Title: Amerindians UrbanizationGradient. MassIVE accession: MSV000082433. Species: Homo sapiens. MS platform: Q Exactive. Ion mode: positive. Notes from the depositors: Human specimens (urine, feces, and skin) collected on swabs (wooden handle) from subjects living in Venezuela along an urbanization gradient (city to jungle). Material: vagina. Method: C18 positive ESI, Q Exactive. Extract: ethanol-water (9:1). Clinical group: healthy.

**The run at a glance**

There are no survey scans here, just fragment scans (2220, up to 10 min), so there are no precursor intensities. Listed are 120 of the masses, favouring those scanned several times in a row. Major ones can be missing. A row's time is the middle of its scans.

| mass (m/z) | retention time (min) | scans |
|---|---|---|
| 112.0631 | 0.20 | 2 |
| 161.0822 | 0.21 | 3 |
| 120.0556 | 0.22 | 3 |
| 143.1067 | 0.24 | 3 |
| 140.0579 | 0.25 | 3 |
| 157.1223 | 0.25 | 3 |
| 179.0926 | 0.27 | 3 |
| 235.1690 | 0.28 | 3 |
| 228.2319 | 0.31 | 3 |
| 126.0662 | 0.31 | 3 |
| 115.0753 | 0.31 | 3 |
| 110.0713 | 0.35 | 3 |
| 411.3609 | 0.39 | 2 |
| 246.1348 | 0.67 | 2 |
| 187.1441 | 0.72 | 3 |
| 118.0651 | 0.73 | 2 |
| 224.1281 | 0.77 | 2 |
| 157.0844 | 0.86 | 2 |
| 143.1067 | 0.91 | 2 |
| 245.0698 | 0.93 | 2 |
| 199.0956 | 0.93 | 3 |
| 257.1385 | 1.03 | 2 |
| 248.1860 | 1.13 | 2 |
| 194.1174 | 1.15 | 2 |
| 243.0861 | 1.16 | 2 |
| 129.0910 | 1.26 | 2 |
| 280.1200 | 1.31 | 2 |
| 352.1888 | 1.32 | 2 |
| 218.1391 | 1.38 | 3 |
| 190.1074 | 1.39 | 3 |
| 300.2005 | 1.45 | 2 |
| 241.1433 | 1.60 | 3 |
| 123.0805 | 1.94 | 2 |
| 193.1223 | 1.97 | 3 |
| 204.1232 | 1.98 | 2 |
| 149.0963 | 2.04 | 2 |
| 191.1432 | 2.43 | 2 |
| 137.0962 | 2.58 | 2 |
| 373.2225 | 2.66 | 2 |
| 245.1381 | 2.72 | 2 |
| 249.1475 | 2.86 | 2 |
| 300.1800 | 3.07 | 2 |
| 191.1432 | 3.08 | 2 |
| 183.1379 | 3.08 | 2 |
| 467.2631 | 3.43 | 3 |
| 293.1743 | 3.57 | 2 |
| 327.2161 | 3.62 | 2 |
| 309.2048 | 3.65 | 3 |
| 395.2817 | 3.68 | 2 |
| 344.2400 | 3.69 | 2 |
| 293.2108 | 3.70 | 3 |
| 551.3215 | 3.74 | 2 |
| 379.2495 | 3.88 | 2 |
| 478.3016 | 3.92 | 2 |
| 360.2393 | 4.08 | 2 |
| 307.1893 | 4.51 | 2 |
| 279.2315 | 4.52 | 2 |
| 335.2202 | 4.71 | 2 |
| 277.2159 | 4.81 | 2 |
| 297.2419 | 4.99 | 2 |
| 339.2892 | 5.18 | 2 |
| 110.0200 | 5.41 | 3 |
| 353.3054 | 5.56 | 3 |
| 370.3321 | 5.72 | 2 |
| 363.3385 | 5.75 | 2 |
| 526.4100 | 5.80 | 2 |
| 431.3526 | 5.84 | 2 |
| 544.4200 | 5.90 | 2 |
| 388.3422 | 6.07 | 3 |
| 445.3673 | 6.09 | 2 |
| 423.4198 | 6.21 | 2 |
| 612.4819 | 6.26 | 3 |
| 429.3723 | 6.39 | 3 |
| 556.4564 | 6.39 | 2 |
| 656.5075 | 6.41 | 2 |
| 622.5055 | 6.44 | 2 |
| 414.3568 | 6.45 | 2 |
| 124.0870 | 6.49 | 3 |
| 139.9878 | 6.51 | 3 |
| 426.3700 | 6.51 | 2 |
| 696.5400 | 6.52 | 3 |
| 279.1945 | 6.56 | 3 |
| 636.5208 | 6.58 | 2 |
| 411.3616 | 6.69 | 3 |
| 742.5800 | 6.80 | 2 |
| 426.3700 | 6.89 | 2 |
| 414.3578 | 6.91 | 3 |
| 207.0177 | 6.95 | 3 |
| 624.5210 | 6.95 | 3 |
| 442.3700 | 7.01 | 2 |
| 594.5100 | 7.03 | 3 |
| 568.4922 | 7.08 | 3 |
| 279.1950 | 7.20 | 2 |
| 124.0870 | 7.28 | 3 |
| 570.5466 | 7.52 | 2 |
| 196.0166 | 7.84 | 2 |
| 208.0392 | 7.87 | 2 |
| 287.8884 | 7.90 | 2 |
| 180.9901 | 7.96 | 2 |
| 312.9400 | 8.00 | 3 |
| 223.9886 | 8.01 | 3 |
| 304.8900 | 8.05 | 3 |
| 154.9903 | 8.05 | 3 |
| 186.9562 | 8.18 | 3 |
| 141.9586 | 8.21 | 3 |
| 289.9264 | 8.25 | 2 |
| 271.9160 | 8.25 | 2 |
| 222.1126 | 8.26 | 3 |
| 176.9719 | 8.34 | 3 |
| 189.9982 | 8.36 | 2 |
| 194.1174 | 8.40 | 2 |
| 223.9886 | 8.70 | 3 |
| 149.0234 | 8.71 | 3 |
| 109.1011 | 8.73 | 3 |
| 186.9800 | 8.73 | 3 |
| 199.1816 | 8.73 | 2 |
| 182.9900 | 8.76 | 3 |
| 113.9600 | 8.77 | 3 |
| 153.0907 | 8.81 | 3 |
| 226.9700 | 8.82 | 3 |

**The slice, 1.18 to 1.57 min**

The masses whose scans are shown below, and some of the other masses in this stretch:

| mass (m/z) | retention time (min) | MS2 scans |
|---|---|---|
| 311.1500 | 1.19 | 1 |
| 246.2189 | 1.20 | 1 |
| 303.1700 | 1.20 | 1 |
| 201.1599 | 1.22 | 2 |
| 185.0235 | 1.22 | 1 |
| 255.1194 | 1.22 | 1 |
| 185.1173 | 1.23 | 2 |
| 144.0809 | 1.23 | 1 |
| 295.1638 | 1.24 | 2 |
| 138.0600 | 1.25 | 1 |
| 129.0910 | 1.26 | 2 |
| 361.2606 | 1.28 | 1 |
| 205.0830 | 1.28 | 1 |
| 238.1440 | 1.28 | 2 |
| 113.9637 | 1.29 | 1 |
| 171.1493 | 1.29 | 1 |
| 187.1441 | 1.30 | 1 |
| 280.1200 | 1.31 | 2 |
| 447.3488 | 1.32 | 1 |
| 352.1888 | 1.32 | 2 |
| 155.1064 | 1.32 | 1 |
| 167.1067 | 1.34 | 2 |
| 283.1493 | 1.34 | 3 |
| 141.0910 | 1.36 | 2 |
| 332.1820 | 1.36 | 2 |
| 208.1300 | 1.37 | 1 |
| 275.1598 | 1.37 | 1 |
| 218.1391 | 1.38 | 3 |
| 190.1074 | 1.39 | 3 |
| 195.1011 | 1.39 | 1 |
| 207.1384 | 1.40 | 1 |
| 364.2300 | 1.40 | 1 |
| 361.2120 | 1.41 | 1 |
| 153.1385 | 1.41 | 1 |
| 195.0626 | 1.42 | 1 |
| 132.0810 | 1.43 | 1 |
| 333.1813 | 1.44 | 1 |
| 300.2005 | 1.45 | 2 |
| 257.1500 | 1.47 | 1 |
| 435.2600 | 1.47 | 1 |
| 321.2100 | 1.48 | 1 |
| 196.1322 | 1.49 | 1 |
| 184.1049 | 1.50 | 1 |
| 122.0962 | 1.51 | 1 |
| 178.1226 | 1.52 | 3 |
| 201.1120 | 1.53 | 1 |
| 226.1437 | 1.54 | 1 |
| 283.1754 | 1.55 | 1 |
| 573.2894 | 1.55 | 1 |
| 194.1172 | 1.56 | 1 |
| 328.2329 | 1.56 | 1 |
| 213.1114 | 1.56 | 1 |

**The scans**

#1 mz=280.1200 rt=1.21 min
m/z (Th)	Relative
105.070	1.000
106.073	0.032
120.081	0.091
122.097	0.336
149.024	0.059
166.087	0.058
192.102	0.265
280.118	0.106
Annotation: Likely formula C14H17NO5 ([M+H]+, ion C14H18NO5+). (p = 0.74).
Peak formulas, by exact mass:
  105.070 = C8H9+
  120.081 = C8H10N+
  122.097 = C8H12N+
  149.024 = C8H5O3+
  166.087 = C9H12NO2+
  192.102 = C11H14NO2+
  280.118 = precursor

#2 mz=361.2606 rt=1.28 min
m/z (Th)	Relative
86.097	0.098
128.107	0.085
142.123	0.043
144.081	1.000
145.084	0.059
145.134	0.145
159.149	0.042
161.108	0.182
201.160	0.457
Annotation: Low-mass fragments fit 161.108 C10H13N2+, 145.134 C7H17N2O+, 144.081 C10H10N+, 128.107 C7H14NO+, 86.097 C5H12N+. Formula candidates: C20H33N4O2+ 0.31.

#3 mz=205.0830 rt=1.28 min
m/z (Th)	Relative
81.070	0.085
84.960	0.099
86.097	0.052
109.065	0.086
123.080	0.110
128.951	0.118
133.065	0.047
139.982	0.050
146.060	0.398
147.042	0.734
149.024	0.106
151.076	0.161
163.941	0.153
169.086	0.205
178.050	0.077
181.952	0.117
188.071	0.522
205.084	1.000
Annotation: Ion formula probably C10H14NaO3+.

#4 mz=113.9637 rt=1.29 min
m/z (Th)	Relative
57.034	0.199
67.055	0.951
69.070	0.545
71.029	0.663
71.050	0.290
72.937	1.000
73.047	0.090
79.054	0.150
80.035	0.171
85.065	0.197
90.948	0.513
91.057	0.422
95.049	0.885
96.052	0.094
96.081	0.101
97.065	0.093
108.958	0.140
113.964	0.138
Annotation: Reads as iron adduct ion (FeC2H4NO+). (p = 0.97)

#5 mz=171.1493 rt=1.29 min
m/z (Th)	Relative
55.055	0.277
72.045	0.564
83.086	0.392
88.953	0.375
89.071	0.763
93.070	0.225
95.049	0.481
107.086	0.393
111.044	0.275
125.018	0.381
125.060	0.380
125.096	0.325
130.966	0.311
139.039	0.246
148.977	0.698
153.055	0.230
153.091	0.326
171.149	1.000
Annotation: Likely formula C9H18N2O ([M+H]+, ion C9H19N2O+).

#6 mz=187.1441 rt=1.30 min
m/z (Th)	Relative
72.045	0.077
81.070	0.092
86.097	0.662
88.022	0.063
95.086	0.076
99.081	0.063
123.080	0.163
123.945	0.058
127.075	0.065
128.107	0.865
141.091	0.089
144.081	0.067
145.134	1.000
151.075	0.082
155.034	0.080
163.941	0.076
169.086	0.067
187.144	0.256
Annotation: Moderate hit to N-(5-acetamidopentyl)acetamide, CC(=O)NCCCCCNC(C)=O; C9H18N2O2 as [M+H]+. The formula is firmer than the structure. Compound class: Organic acids and derivatives > Carboxylic acids and derivatives.
Peak formulas, by exact mass:
  72.045 = C3H6NO+
  86.097 = C5H12N+
  128.107 = C7H14NO+
  145.134 = C7H17N2O+
  187.144 = precursor

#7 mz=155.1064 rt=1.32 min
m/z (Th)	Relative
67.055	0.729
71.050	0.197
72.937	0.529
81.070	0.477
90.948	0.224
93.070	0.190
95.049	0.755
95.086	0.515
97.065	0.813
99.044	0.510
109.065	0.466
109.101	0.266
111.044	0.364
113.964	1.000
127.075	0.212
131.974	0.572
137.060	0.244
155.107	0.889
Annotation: Likely formula C9H14O2 ([M+H]+, ion C9H15O2+). (p = 0.90).
Peak formulas, by exact mass:
  67.055 = C5H7+
  71.050 = C4H7O+
  81.070 = C6H9+
  93.070 = C7H9+
  95.049 = C6H7O+
  95.086 = C7H11+
  97.065 = C6H9O+
  99.044 = C5H7O2+
  109.065 = C7H9O+
  109.101 = C8H13+
  111.044 = C6H7O2+
  127.075 = C7H11O2+
  155.107 = precursor

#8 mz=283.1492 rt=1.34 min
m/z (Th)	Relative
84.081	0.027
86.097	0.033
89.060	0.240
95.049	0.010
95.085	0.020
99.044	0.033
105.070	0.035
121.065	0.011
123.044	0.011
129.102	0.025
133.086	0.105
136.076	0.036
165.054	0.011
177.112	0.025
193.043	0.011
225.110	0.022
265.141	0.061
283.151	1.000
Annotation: Formula candidates: C10H23N2O7+ 0.70. Top candidate: [M+H]+ of C10H22N2O7. Assuming C10H23N2O7+: assigned ions: 177.112 C8H17O4+, 165.054 C9H9O3+, 136.076 C8H10NO+, 129.102 C6H13N2O+, 123.044 C7H7O2+, 121.065 C8H9O+, 105.070 C8H9+, 99.044 C5H7O2+, 95.085 C7H11+, 95.049 C6H7O+, 89.060 C4H9O2+, 86.097 C5H12N+, 84.081 C5H10N+.

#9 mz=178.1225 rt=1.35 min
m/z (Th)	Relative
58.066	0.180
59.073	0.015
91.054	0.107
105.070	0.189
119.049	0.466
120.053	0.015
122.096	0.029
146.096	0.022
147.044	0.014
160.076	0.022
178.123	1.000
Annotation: Ion formula C11H16NO+; adduct and structure open. (p = 1.00).
Structure candidates for C11H16NO [M]+, most likely first:
  (3-formylphenyl)methyl-trimethylazanium, C[N+](C)(C)Cc1cccc(C=O)c1 0.29
  (2-formylphenyl)methyl-trimethylazanium, C[N+](C)(C)Cc1ccccc1C=O 0.27
  trimethyl(phenacyl)azanium, C[N+](C)(C)CC(=O)c1ccccc1 0.16
  (4-formylphenyl)methyl-trimethylazanium, C[N+](C)(C)Cc1ccc(C=O)cc1 0.04
  none of these 0.24
Peak formulas, by exact mass:
  58.066 = C3H8N+
  91.054 = C7H7+
  105.070 = C8H9+
  119.049 = C8H7O+
  122.096 = C8H12N+
  146.096 = C10H12N+
  178.123 = precursor

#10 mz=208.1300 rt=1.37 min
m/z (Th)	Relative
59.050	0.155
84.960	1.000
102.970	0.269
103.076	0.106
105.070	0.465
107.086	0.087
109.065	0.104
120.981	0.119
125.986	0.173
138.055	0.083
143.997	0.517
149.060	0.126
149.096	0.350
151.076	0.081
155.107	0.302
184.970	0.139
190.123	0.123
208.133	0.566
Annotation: Low-mass fragments fit 155.107 C9H15O2+, 103.076 C5H11O2+, 59.050 C3H7O+.

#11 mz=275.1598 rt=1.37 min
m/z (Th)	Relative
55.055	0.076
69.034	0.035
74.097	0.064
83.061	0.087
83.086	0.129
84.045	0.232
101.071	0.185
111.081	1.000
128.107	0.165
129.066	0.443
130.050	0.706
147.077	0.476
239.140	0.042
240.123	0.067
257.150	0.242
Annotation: Likely formula C12H22N2O5 ([M+H]+, ion C12H23N2O5+). (p = 0.99). Class: Carboxylic acids and derivatives.
Peak formulas, by exact mass:
  55.055 = C4H7+
  74.097 = C4H12N+
  83.061 = C4H7N2+
  83.086 = C6H11+
  84.045 = C4H6NO+
  101.071 = C4H9N2O+
  111.081 = C7H11O+
  128.107 = C7H14NO+
  129.066 = C5H9N2O2+
  130.050 = C5H8NO3+
  147.077 = C5H11N2O3+
  239.140 = C12H19N2O3+
  240.123 = C12H18NO4+
  257.150 = C12H21N2O4+

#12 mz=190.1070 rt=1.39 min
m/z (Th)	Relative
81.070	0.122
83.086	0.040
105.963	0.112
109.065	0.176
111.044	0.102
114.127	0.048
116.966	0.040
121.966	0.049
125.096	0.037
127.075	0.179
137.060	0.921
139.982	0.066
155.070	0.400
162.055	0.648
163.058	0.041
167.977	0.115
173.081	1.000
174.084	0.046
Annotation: Likely formula C8H12O4 ([M+NH4]+, ion C8H16NO4+). (p = 0.93).
Peak formulas, by exact mass:
  81.070 = C6H9+
  83.086 = C6H11+
  109.065 = C7H9O+
  111.044 = C6H7O2+
  127.075 = C7H11O2+
  137.060 = C8H9O2+
  155.070 = C8H11O3+
  173.081 = C8H13O4+

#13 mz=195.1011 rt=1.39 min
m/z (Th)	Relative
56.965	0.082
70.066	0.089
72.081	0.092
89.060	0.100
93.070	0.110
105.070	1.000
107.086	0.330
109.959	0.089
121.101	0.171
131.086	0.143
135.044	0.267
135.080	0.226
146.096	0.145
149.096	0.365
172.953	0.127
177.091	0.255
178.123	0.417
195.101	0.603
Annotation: Likely formula C11H14O3 ([M+H]+, ion C11H15O3+). (p = 0.78).
Peak formulas, by exact mass:
  93.070 = C7H9+
  105.070 = C8H9+
  107.086 = C8H11+
  131.086 = C10H11+
  135.044 = C8H7O2+
  135.080 = C9H11O+
  149.096 = C10H13O+
  177.091 = C11H13O2+
  195.101 = precursor

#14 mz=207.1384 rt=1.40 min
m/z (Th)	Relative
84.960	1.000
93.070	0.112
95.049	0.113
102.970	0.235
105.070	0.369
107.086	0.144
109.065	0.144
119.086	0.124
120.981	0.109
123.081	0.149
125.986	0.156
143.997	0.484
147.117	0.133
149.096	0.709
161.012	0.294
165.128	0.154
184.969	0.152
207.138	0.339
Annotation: Ion formula C13H19O2+; adduct and structure open.

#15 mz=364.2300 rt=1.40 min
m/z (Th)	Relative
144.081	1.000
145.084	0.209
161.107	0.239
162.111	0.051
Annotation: Low-mass fragments fit 161.107 C10H13N2+, 144.081 C10H10N+.

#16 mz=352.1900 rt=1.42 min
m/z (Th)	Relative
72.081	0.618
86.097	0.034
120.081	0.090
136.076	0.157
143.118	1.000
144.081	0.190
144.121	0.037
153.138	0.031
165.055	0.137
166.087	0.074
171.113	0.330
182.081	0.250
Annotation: Ion formula probably C14H30N3O5S+. This ion alone may not settle the call. (p = 0.53).
Peak formulas, by exact mass:
  72.081 = C4H10N+
  120.081 = C8H10N+
  136.076 = C8H10NO+
  143.118 = C7H15N2O+
  144.081 = C10H10N+
  165.055 = C9H9O3+
  166.087 = C9H12NO2+
  171.113 = C8H15N2O2+
  182.081 = C9H12NO3+

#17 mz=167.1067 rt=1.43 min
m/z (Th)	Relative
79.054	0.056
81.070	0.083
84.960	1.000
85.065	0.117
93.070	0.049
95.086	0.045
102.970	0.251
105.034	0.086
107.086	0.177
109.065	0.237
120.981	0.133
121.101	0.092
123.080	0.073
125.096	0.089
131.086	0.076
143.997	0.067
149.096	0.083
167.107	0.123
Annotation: Likely formula C10H14O2 ([M+H]+, ion C10H15O2+). Some main peaks are unassigned, so the spectrum may be mixed.

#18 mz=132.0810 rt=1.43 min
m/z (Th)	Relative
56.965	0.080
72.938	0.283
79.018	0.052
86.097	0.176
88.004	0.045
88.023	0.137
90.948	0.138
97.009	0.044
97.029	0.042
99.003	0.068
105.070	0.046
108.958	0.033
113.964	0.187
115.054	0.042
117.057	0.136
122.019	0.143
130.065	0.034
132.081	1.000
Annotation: Ion formula probably C9H10N+.

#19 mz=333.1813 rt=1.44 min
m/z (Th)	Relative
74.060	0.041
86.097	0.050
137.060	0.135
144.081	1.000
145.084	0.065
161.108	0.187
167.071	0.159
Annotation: Ion formula probably C18H25N2O4+. (p = 0.65).
Peak formulas, by exact mass:
  74.060 = C3H8NO+
  86.097 = C5H12N+
  137.060 = C8H9O2+
  144.081 = C10H10N+
  161.108 = C10H13N2+
  167.071 = C9H11O3+

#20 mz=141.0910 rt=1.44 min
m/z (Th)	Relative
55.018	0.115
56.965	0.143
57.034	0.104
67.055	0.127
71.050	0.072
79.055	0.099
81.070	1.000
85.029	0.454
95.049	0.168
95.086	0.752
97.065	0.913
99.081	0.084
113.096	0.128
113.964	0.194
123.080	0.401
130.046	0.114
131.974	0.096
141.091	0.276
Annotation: Ion formula C8H13O2+; adduct and structure open. (p = 1.00).
Peak formulas, by exact mass:
  55.018 = C3H3O+
  57.034 = C3H5O+
  67.055 = C5H7+
  71.050 = C4H7O+
  79.055 = C6H7+
  81.070 = C6H9+
  85.029 = C4H5O2+
  95.049 = C6H7O+
  95.086 = C7H11+
  97.065 = C6H9O+
  99.081 = C6H11O+
  113.096 = C7H13O+
  141.091 = precursor

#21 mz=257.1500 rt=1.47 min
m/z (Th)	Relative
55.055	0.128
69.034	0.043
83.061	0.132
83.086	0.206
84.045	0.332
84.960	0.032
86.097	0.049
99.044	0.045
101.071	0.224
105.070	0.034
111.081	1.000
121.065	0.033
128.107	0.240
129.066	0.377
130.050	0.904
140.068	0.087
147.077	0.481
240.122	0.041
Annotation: Ion formula C12H21N2O4+; adduct and structure open. (p = 1.00). Class: Carboxylic acids and derivatives.
Peak formulas, by exact mass:
  55.055 = C4H7+
  69.034 = C4H5O+
  83.061 = C4H7N2+
  83.086 = C6H11+
  84.045 = C4H6NO+
  86.097 = C5H12N+
  99.044 = C5H7O2+
  101.071 = C4H9N2O+
  111.081 = C7H11O+
  128.107 = C7H14NO+
  129.066 = C5H9N2O2+
  130.050 = C5H8NO3+
  147.077 = C5H11N2O3+

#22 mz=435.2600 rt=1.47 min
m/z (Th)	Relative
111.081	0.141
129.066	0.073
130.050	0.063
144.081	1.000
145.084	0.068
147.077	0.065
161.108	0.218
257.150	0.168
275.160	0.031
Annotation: Low-mass fragments fit 161.108 C10H13N2+, 147.077 C5H11N2O3+, 144.081 C10H10N+, 130.050 C5H8NO3+, 129.066 C5H9N2O2+, 111.081 C7H11O+. Formula candidates: C22H35N4O5+ 0.31.

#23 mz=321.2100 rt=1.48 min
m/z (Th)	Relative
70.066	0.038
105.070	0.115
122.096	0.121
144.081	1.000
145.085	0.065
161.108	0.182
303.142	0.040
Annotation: Low-mass fragments fit 161.108 C10H13N2+, 144.081 C10H10N+, 122.096 C8H12N+, 105.070 C8H9+.

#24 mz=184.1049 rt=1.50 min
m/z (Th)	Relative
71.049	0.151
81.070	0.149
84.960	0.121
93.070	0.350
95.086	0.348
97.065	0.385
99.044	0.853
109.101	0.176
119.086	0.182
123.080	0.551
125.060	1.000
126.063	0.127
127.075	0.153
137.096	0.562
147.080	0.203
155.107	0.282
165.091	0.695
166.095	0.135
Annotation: Likely formula C10H14O3 ([M+H]+, ion C10H15O3+). The selected precursor is its M+1 isotope peak. (p = 0.89)

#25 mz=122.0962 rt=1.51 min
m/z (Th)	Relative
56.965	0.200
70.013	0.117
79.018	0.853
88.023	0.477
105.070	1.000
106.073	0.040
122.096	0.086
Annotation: Ion formula C8H12N+; adduct and structure open. Some main peaks are unassigned, so the spectrum may be mixed.

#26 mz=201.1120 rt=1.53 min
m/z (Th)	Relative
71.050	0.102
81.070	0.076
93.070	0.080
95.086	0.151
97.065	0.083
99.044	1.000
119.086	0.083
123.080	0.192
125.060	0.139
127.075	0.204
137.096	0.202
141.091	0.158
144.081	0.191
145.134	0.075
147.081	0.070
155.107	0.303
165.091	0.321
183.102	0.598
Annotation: Ion formula C10H17O4+; adduct and structure open. Possibly formed in the source. (p = 1.00).
Peak formulas, by exact mass:
  71.050 = C4H7O+
  81.070 = C6H9+
  93.070 = C7H9+
  95.086 = C7H11+
  97.065 = C6H9O+
  99.044 = C5H7O2+
  119.086 = C9H11+
  125.060 = C7H9O2+
  127.075 = C7H11O2+
  137.096 = C9H13O+
  141.091 = C8H13O2+
  147.081 = C10H11O+
  155.107 = C9H15O2+
  165.091 = C10H13O2+
  183.102 = C10H15O3+

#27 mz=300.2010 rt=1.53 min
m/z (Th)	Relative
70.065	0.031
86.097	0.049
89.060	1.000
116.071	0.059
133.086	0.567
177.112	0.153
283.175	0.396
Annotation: [M+NH4]+ of C12H26O7: Hexaethylene glycol, OCCOCCOCCOCCOCCOCCO. (p = 0.94). Class: Organooxygen compounds.
Structure candidates for C12H26O7 [M+NH4]+, most likely first:
  Hexaethylene glycol, OCCOCCOCCOCCOCCOCCO 0.94
  none of these 0.06
Peak formulas, by exact mass:
  89.060 = C4H9O2+ (*CCOCCO)
  283.175 = C12H27O7+

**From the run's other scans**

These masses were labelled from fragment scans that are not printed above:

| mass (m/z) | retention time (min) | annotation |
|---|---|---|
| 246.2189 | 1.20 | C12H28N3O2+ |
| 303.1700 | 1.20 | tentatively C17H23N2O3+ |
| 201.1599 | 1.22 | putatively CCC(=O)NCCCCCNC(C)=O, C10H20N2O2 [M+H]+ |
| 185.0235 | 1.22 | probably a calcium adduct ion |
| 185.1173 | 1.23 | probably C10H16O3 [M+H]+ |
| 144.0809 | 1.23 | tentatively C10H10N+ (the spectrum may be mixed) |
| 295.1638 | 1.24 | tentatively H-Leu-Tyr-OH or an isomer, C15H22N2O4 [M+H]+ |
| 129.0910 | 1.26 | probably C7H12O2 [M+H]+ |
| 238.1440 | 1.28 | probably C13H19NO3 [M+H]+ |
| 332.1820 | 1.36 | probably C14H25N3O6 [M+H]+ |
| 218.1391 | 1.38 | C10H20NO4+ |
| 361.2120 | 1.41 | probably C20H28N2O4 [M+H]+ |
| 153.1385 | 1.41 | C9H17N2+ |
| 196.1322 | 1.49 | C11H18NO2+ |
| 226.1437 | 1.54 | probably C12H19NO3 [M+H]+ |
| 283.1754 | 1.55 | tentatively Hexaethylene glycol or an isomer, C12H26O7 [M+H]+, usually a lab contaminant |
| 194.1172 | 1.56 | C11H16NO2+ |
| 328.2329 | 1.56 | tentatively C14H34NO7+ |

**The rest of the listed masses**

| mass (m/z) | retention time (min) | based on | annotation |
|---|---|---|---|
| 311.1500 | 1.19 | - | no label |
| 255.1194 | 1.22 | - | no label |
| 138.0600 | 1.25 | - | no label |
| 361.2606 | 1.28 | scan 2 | no label |
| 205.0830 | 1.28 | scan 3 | tentatively C10H14NaO3+ |
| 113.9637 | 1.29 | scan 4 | probably an iron adduct ion |
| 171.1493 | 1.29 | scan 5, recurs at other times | probably C9H18N2O [M+H]+ (perhaps background, or a peak's tail) |
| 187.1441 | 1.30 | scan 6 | tentatively N-(5-acetamidopentyl)acetamide or an isomer, C9H18N2O2 [M+H]+ |
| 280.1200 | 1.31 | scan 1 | probably C14H17NO5 [M+H]+ |
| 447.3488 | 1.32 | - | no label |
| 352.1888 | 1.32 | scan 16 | tentatively C14H30N3O5S+ |
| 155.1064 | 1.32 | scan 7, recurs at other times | probably C9H14O2 [M+H]+ (perhaps background, or a peak's tail) |
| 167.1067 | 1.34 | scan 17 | probably C10H14O2 [M+H]+ (the spectrum may be mixed) |
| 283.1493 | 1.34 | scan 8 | no label |
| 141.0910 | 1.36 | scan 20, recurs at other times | C8H13O2+ (perhaps background, or a peak's tail) |
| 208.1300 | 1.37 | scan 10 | no label |
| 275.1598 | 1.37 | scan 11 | probably C12H22N2O5 [M+H]+ |
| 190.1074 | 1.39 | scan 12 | probably C8H12O4 [M+NH4]+ |
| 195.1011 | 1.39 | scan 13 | probably C11H14O3 [M+H]+ |
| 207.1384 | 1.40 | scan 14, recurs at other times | probably C13H19O2+ (perhaps background, or a peak's tail) |
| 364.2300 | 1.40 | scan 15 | no label |
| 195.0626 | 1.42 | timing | probably [M+Na]+ of the molecule that gives 190.1074 (C8H12O4) |
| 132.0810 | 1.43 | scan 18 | tentatively C9H10N+ |
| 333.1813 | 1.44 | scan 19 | tentatively C18H25N2O4+ |
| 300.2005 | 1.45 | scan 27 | Hexaethylene glycol, C12H26O7 [M+NH4]+, usually a lab contaminant |
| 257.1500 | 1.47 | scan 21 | C12H21N2O4+ |
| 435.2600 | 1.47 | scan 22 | no label |
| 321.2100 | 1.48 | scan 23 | no label |
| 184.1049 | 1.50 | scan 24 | perhaps an isotope peak of C10H15O3+ |
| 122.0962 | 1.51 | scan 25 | probably C8H12N+ (the spectrum may be mixed) |
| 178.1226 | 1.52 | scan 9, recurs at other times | C11H16NO+ (perhaps background, or a peak's tail) |
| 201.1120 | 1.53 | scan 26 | C10H17O4+ |
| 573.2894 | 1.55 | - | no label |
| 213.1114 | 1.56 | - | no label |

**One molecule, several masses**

- At 1.39 min, 2 masses probably come from one molecule, C8H12O4: 190.1074 [M+NH4]+ and 195.0626 [M+Na]+.